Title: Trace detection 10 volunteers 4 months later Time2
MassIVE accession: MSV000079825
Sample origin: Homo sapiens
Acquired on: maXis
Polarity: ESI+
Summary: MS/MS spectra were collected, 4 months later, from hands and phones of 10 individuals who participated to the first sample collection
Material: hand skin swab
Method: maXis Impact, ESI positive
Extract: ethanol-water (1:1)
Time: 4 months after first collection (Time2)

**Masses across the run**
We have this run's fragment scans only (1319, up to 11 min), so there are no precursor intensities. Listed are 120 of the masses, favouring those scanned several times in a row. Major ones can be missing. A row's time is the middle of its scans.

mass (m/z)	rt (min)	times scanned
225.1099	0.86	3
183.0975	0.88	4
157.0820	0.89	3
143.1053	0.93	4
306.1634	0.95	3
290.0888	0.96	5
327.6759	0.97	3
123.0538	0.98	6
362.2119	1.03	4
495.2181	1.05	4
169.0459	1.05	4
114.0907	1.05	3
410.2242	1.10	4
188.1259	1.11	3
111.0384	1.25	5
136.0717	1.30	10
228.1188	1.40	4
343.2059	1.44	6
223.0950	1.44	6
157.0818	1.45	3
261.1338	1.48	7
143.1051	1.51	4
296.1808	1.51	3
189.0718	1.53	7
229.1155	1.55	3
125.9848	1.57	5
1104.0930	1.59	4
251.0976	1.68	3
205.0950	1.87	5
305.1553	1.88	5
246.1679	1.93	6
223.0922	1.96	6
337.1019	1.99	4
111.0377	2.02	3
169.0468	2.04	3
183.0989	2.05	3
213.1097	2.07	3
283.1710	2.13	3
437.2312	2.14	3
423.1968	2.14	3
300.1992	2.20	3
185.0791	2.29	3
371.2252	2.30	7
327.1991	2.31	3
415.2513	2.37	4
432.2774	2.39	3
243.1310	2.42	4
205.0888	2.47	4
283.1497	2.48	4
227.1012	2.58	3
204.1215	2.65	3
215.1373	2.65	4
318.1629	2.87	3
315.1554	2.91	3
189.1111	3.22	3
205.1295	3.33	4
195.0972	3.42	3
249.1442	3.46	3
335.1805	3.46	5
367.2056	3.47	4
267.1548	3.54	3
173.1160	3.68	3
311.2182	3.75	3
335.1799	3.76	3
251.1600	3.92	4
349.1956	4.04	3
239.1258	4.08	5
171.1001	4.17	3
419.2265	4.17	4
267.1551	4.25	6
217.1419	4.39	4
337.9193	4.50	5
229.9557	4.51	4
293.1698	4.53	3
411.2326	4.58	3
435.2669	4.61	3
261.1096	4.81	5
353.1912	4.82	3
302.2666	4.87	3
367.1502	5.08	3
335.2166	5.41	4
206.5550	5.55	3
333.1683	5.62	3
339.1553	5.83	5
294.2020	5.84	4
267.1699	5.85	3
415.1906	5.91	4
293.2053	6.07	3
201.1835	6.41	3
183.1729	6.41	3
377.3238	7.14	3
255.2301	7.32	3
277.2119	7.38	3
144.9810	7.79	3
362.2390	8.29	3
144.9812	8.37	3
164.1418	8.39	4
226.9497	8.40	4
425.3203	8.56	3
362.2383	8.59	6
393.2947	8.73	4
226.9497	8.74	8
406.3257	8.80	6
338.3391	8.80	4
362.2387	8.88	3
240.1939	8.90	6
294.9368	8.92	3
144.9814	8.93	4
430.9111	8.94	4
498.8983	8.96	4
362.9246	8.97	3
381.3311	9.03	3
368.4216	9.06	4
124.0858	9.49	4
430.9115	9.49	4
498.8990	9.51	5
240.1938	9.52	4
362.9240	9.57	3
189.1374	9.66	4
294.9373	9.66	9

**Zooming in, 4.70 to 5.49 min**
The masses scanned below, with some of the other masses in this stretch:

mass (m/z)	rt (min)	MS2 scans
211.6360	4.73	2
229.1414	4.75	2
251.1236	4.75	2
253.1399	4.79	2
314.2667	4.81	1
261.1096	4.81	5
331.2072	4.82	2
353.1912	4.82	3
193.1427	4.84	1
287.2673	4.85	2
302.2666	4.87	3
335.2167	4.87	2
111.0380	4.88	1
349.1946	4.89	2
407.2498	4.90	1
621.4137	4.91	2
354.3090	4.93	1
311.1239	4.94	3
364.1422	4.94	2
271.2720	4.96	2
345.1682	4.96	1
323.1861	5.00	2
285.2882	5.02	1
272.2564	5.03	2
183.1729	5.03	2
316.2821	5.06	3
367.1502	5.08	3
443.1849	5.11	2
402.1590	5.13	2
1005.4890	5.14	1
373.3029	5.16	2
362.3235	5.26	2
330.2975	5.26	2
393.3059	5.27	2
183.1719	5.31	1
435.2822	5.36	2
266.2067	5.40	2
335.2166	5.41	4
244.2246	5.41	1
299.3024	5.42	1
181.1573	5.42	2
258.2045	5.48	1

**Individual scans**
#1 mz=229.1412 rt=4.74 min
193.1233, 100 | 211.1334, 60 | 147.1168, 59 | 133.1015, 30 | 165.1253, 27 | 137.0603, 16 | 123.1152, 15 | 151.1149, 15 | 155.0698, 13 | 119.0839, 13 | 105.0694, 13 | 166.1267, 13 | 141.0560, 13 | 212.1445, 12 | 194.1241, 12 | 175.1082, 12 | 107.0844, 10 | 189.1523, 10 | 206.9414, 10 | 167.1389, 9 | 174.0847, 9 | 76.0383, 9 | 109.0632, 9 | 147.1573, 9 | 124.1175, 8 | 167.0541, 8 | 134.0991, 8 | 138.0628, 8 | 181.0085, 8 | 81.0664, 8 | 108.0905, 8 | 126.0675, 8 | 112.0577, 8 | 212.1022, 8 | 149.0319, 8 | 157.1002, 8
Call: Likely formula C12H20O4 ([M+H]+, ion C12H21O4+). Confidence 0.71.

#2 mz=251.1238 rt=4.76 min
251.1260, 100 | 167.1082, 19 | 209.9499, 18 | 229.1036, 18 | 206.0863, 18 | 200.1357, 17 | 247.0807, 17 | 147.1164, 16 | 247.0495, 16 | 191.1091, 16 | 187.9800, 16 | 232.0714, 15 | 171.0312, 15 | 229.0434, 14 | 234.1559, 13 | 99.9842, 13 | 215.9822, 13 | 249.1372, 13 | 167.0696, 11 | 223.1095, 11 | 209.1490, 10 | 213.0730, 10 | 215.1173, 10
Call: Elutes with scan 1, and the two masses fit one molecule, C12H20O4, as [M+H]+ there and [M+Na]+ here. The ion is then C12H20NaO4+.

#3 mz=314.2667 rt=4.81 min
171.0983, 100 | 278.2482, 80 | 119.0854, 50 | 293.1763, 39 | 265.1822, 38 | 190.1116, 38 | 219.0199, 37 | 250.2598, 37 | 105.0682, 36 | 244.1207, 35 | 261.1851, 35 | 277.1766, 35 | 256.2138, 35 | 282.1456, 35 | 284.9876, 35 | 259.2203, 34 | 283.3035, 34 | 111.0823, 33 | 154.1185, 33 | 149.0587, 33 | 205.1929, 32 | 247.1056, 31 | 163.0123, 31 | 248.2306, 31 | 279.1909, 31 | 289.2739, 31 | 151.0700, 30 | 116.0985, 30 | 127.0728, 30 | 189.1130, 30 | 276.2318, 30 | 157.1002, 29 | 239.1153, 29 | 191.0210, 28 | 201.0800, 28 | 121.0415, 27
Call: Tentative composition C18H36NO3+. This scan alone may not settle the call. Some main peaks are unassigned, so the spectrum may be mixed.

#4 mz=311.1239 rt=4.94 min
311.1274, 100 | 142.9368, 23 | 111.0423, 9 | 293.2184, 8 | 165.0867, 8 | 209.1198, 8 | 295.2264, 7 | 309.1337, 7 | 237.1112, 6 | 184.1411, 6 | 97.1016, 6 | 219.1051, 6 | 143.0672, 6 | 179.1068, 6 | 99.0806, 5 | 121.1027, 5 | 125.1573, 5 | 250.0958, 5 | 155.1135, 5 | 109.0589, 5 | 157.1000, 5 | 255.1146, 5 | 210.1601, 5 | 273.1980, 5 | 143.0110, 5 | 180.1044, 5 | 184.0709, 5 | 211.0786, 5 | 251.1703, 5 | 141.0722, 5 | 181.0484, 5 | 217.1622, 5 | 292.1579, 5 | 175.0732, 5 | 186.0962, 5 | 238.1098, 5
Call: Tentative composition C19H19O4+. This spectrum alone may not be enough to confirm it.

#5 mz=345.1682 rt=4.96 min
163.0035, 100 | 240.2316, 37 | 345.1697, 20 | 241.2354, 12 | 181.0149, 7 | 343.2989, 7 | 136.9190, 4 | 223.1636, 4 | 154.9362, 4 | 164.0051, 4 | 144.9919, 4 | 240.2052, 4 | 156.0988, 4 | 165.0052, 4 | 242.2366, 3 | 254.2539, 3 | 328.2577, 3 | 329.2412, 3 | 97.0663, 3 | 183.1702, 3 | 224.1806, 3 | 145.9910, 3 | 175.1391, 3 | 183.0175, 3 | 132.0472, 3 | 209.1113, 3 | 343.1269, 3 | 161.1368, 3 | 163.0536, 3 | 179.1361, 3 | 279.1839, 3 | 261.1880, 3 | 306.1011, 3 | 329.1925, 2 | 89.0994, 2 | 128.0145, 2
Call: Likely formula C15H30O5S ([M+Na]+, ion C15H30NaO5S+). This scan alone may not settle the call. Confidence 0.84.

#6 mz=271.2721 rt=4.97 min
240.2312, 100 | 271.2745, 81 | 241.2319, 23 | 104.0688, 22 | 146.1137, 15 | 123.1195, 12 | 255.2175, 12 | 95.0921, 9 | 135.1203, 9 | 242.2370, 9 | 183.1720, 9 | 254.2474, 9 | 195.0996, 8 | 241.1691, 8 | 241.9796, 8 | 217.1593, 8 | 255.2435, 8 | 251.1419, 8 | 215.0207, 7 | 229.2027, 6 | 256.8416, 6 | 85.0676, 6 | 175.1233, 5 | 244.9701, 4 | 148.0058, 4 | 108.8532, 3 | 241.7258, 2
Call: [M+H]+ of C16H34N2O; a weak lead is putrescine-C12:0, CCCCCCCCCCCC(=O)NCCCCN or something close to it. Confidence 0.58.

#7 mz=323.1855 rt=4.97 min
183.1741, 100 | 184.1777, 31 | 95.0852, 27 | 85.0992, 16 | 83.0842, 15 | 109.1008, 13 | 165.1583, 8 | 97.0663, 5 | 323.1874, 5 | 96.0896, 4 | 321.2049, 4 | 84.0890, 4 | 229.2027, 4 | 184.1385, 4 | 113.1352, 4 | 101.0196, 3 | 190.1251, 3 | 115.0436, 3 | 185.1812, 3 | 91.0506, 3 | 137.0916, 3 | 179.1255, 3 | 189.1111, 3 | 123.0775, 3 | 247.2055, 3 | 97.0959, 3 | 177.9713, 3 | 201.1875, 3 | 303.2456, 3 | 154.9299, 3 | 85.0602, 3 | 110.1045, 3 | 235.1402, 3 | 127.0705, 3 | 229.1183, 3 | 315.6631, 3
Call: Comes out with scan 5, and together they fit one molecule, C15H30O5S, as [M+Na]+ there and [M+H]+ here. So this ion is probably C15H31O5S+.
Chance of each structure for C15H30O5S [M+H]+: 3-dodecanoyloxypropane-1-sulfonic acid, CCCCCCCCCCCC(=O)OCCCS(=O)(=O)O (23%) | none of these (77%)

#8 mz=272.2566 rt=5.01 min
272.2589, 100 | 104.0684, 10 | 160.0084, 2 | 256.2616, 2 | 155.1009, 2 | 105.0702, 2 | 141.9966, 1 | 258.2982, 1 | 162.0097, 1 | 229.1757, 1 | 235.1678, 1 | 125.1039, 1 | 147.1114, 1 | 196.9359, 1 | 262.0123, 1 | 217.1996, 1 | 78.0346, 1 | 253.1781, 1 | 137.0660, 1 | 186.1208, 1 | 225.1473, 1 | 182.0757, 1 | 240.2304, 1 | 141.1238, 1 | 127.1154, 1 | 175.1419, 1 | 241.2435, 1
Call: Tentative composition C16H34NO2+. This scan alone may not settle the call.

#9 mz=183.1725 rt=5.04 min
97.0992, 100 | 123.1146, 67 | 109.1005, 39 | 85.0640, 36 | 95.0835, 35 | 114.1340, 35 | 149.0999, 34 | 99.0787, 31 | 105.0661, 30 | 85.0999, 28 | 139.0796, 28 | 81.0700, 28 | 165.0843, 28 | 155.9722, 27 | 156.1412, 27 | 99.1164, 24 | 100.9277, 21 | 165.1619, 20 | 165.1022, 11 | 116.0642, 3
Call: Peaks explained: 109.1005 C8H13+, 97.0992 C7H13+, 85.0640 C5H9O+. Tentative composition C12H23O+.

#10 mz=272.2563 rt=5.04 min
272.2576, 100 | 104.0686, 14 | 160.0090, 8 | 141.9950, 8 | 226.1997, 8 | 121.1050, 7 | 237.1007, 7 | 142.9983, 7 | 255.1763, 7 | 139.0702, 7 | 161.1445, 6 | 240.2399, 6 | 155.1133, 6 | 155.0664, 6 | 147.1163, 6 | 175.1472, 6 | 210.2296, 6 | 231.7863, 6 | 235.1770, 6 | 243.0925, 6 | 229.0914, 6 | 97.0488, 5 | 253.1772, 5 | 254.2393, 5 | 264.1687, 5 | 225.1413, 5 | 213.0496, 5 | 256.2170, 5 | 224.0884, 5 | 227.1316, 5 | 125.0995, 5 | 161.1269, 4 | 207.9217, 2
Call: Tentative composition C16H34NO2+. This scan alone may not settle the call.

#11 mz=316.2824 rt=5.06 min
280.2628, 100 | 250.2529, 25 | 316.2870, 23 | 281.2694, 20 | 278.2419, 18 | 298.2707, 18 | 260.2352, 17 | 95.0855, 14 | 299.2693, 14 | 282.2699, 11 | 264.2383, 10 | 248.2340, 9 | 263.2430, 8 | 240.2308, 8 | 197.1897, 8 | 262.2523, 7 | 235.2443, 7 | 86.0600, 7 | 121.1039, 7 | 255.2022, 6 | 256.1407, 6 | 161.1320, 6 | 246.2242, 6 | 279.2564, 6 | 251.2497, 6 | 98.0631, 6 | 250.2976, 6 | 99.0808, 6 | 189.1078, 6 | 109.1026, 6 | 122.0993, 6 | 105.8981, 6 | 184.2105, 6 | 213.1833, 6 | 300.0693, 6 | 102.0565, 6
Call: Tentative composition C18H38NO3+. Confidence 0.68.

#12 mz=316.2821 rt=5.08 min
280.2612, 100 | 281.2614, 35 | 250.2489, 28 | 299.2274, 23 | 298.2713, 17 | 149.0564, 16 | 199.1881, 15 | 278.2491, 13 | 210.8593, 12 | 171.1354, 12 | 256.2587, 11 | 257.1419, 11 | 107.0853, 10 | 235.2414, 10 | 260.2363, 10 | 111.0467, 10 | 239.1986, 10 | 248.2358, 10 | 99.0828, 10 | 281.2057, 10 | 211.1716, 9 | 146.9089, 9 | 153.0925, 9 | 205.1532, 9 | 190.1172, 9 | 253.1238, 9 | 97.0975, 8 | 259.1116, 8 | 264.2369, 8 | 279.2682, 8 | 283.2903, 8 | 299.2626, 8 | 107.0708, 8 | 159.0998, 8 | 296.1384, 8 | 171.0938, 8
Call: Tentative composition C18H38NO3+. This scan alone may not settle the call.

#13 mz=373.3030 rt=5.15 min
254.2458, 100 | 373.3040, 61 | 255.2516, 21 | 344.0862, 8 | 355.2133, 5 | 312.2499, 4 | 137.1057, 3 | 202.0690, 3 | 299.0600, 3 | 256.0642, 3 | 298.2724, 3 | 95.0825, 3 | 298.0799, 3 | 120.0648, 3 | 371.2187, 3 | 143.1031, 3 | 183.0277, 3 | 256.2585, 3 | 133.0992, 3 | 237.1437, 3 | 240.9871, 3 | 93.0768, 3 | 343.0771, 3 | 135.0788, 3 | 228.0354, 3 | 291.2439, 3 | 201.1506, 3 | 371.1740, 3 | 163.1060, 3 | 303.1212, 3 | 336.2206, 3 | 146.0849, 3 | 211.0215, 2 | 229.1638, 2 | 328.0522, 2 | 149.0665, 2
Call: Likely CCCCCCCCCCCCCC(=O)NCCN(CCO)CC(=O)O or a close isomer (C20H40N2O4, [M+H]+). Confidence 0.74. Class: Carboxylic acids and derivatives. This scan alone may not settle the call.

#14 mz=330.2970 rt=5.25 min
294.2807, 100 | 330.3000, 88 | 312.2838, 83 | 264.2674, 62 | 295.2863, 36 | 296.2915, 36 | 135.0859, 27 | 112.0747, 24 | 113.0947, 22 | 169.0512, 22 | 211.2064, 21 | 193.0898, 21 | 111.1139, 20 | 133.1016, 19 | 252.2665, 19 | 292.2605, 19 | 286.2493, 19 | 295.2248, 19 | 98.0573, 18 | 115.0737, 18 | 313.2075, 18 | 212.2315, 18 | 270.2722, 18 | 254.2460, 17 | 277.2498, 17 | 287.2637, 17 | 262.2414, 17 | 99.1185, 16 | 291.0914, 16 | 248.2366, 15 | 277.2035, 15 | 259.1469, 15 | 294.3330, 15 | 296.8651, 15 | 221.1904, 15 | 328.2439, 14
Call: Tentative composition C19H40NO3+. This scan alone may not settle the call.

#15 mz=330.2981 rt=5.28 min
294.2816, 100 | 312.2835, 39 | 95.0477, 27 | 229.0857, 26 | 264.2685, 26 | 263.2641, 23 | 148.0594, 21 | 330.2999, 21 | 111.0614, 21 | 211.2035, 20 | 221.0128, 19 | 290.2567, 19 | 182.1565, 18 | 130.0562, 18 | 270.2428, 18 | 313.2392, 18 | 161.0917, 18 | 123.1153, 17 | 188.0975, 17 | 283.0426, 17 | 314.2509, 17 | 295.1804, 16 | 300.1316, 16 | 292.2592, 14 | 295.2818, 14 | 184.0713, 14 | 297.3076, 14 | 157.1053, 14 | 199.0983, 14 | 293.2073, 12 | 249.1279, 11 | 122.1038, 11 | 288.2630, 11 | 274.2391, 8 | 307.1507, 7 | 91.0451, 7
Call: Tentative composition C19H40NO3+. This scan alone may not settle the call. Some main peaks are unassigned, so the spectrum may be mixed.

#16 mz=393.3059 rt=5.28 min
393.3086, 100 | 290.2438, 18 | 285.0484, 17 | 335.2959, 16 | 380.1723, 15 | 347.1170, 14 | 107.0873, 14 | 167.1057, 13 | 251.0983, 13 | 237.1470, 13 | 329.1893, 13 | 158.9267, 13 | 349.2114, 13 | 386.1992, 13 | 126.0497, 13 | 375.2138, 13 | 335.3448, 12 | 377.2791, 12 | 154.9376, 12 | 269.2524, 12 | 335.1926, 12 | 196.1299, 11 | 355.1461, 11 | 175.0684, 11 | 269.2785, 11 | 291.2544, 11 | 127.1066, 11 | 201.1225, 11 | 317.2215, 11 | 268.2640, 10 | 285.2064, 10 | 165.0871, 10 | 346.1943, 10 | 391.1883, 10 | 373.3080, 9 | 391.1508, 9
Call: Tentative composition C21H42N2NaO3+. This ion alone may not settle the call.

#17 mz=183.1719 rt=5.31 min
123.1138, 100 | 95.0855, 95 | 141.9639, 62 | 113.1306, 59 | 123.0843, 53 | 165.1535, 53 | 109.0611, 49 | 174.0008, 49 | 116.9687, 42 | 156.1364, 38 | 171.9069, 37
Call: Tentative composition C12H23O+. This scan alone may not settle the call. Some main peaks are unassigned, so the spectrum may be mixed.

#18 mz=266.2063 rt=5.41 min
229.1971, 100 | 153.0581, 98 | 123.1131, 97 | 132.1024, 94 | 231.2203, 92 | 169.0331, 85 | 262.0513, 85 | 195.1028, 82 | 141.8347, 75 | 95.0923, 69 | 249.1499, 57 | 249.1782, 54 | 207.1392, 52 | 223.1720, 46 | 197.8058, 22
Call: Tentative composition C14H29NNaO2+. This ion alone may not settle the call.

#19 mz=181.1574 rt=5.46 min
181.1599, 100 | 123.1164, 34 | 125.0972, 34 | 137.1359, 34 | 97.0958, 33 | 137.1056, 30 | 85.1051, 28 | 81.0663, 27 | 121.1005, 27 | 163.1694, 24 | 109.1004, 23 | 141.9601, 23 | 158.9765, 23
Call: Tentative composition C12H21O+.

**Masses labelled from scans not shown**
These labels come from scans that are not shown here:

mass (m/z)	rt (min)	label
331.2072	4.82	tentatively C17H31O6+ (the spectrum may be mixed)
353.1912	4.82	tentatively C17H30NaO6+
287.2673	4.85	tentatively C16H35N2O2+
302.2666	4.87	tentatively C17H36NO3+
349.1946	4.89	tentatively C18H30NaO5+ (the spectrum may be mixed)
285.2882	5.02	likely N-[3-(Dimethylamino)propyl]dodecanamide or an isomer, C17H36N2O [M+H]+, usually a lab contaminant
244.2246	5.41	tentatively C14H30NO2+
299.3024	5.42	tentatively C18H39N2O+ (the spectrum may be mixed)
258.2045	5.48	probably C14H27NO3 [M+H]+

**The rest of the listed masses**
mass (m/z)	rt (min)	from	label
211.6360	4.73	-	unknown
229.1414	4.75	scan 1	probably C12H20O4 [M+H]+
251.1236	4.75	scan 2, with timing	probably [M+Na]+ of the molecule that gives 229.1414 (C12H20O4)
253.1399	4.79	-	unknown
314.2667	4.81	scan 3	tentatively C18H36NO3+ (the spectrum may be mixed)
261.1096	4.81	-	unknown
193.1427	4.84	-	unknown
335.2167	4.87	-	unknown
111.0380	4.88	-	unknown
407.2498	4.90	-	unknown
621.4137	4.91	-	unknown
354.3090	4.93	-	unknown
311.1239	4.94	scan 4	tentatively C19H19O4+
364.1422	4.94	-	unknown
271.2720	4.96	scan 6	tentatively putrescine-C12:0 or an isomer, C16H34N2O [M+H]+
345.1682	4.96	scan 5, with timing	probably [M+Na]+ of the molecule that gives 323.1861 (C15H30O5S)
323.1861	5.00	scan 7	probably C15H30O5S [M+H]+
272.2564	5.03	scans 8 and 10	tentatively C16H34NO2+
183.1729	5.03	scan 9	tentatively C12H23O+
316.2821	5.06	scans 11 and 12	tentatively C18H38NO3+
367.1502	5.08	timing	probably [M+2Na-H]+ of the molecule that gives 323.1861 (C15H30O5S)
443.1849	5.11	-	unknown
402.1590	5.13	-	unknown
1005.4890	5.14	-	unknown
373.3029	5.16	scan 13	likely CCCCCCCCCCCCCC(=O)NCCN(CCO)CC(=O)O or an isomer, C20H40N2O4 [M+H]+, usually a lab contaminant
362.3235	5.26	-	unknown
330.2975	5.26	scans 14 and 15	tentatively C19H40NO3+
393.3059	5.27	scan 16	tentatively C21H42N2NaO3+
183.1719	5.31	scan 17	tentatively C12H23O+ (the spectrum may be mixed)
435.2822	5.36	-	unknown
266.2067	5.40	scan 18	tentatively C14H29NNaO2+
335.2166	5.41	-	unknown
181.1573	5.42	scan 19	tentatively C12H21O+

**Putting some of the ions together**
- At 4.75 min, 2 masses probably come from one molecule, C12H20O4: 229.1414 [M+H]+ and 251.1236 [M+Na]+.
- At 5.00 min, 3 masses probably come from one molecule, C15H30O5S: 323.1861 [M+H]+, 345.1682 [M+Na]+ and 367.1502 [M+2Na-H]+.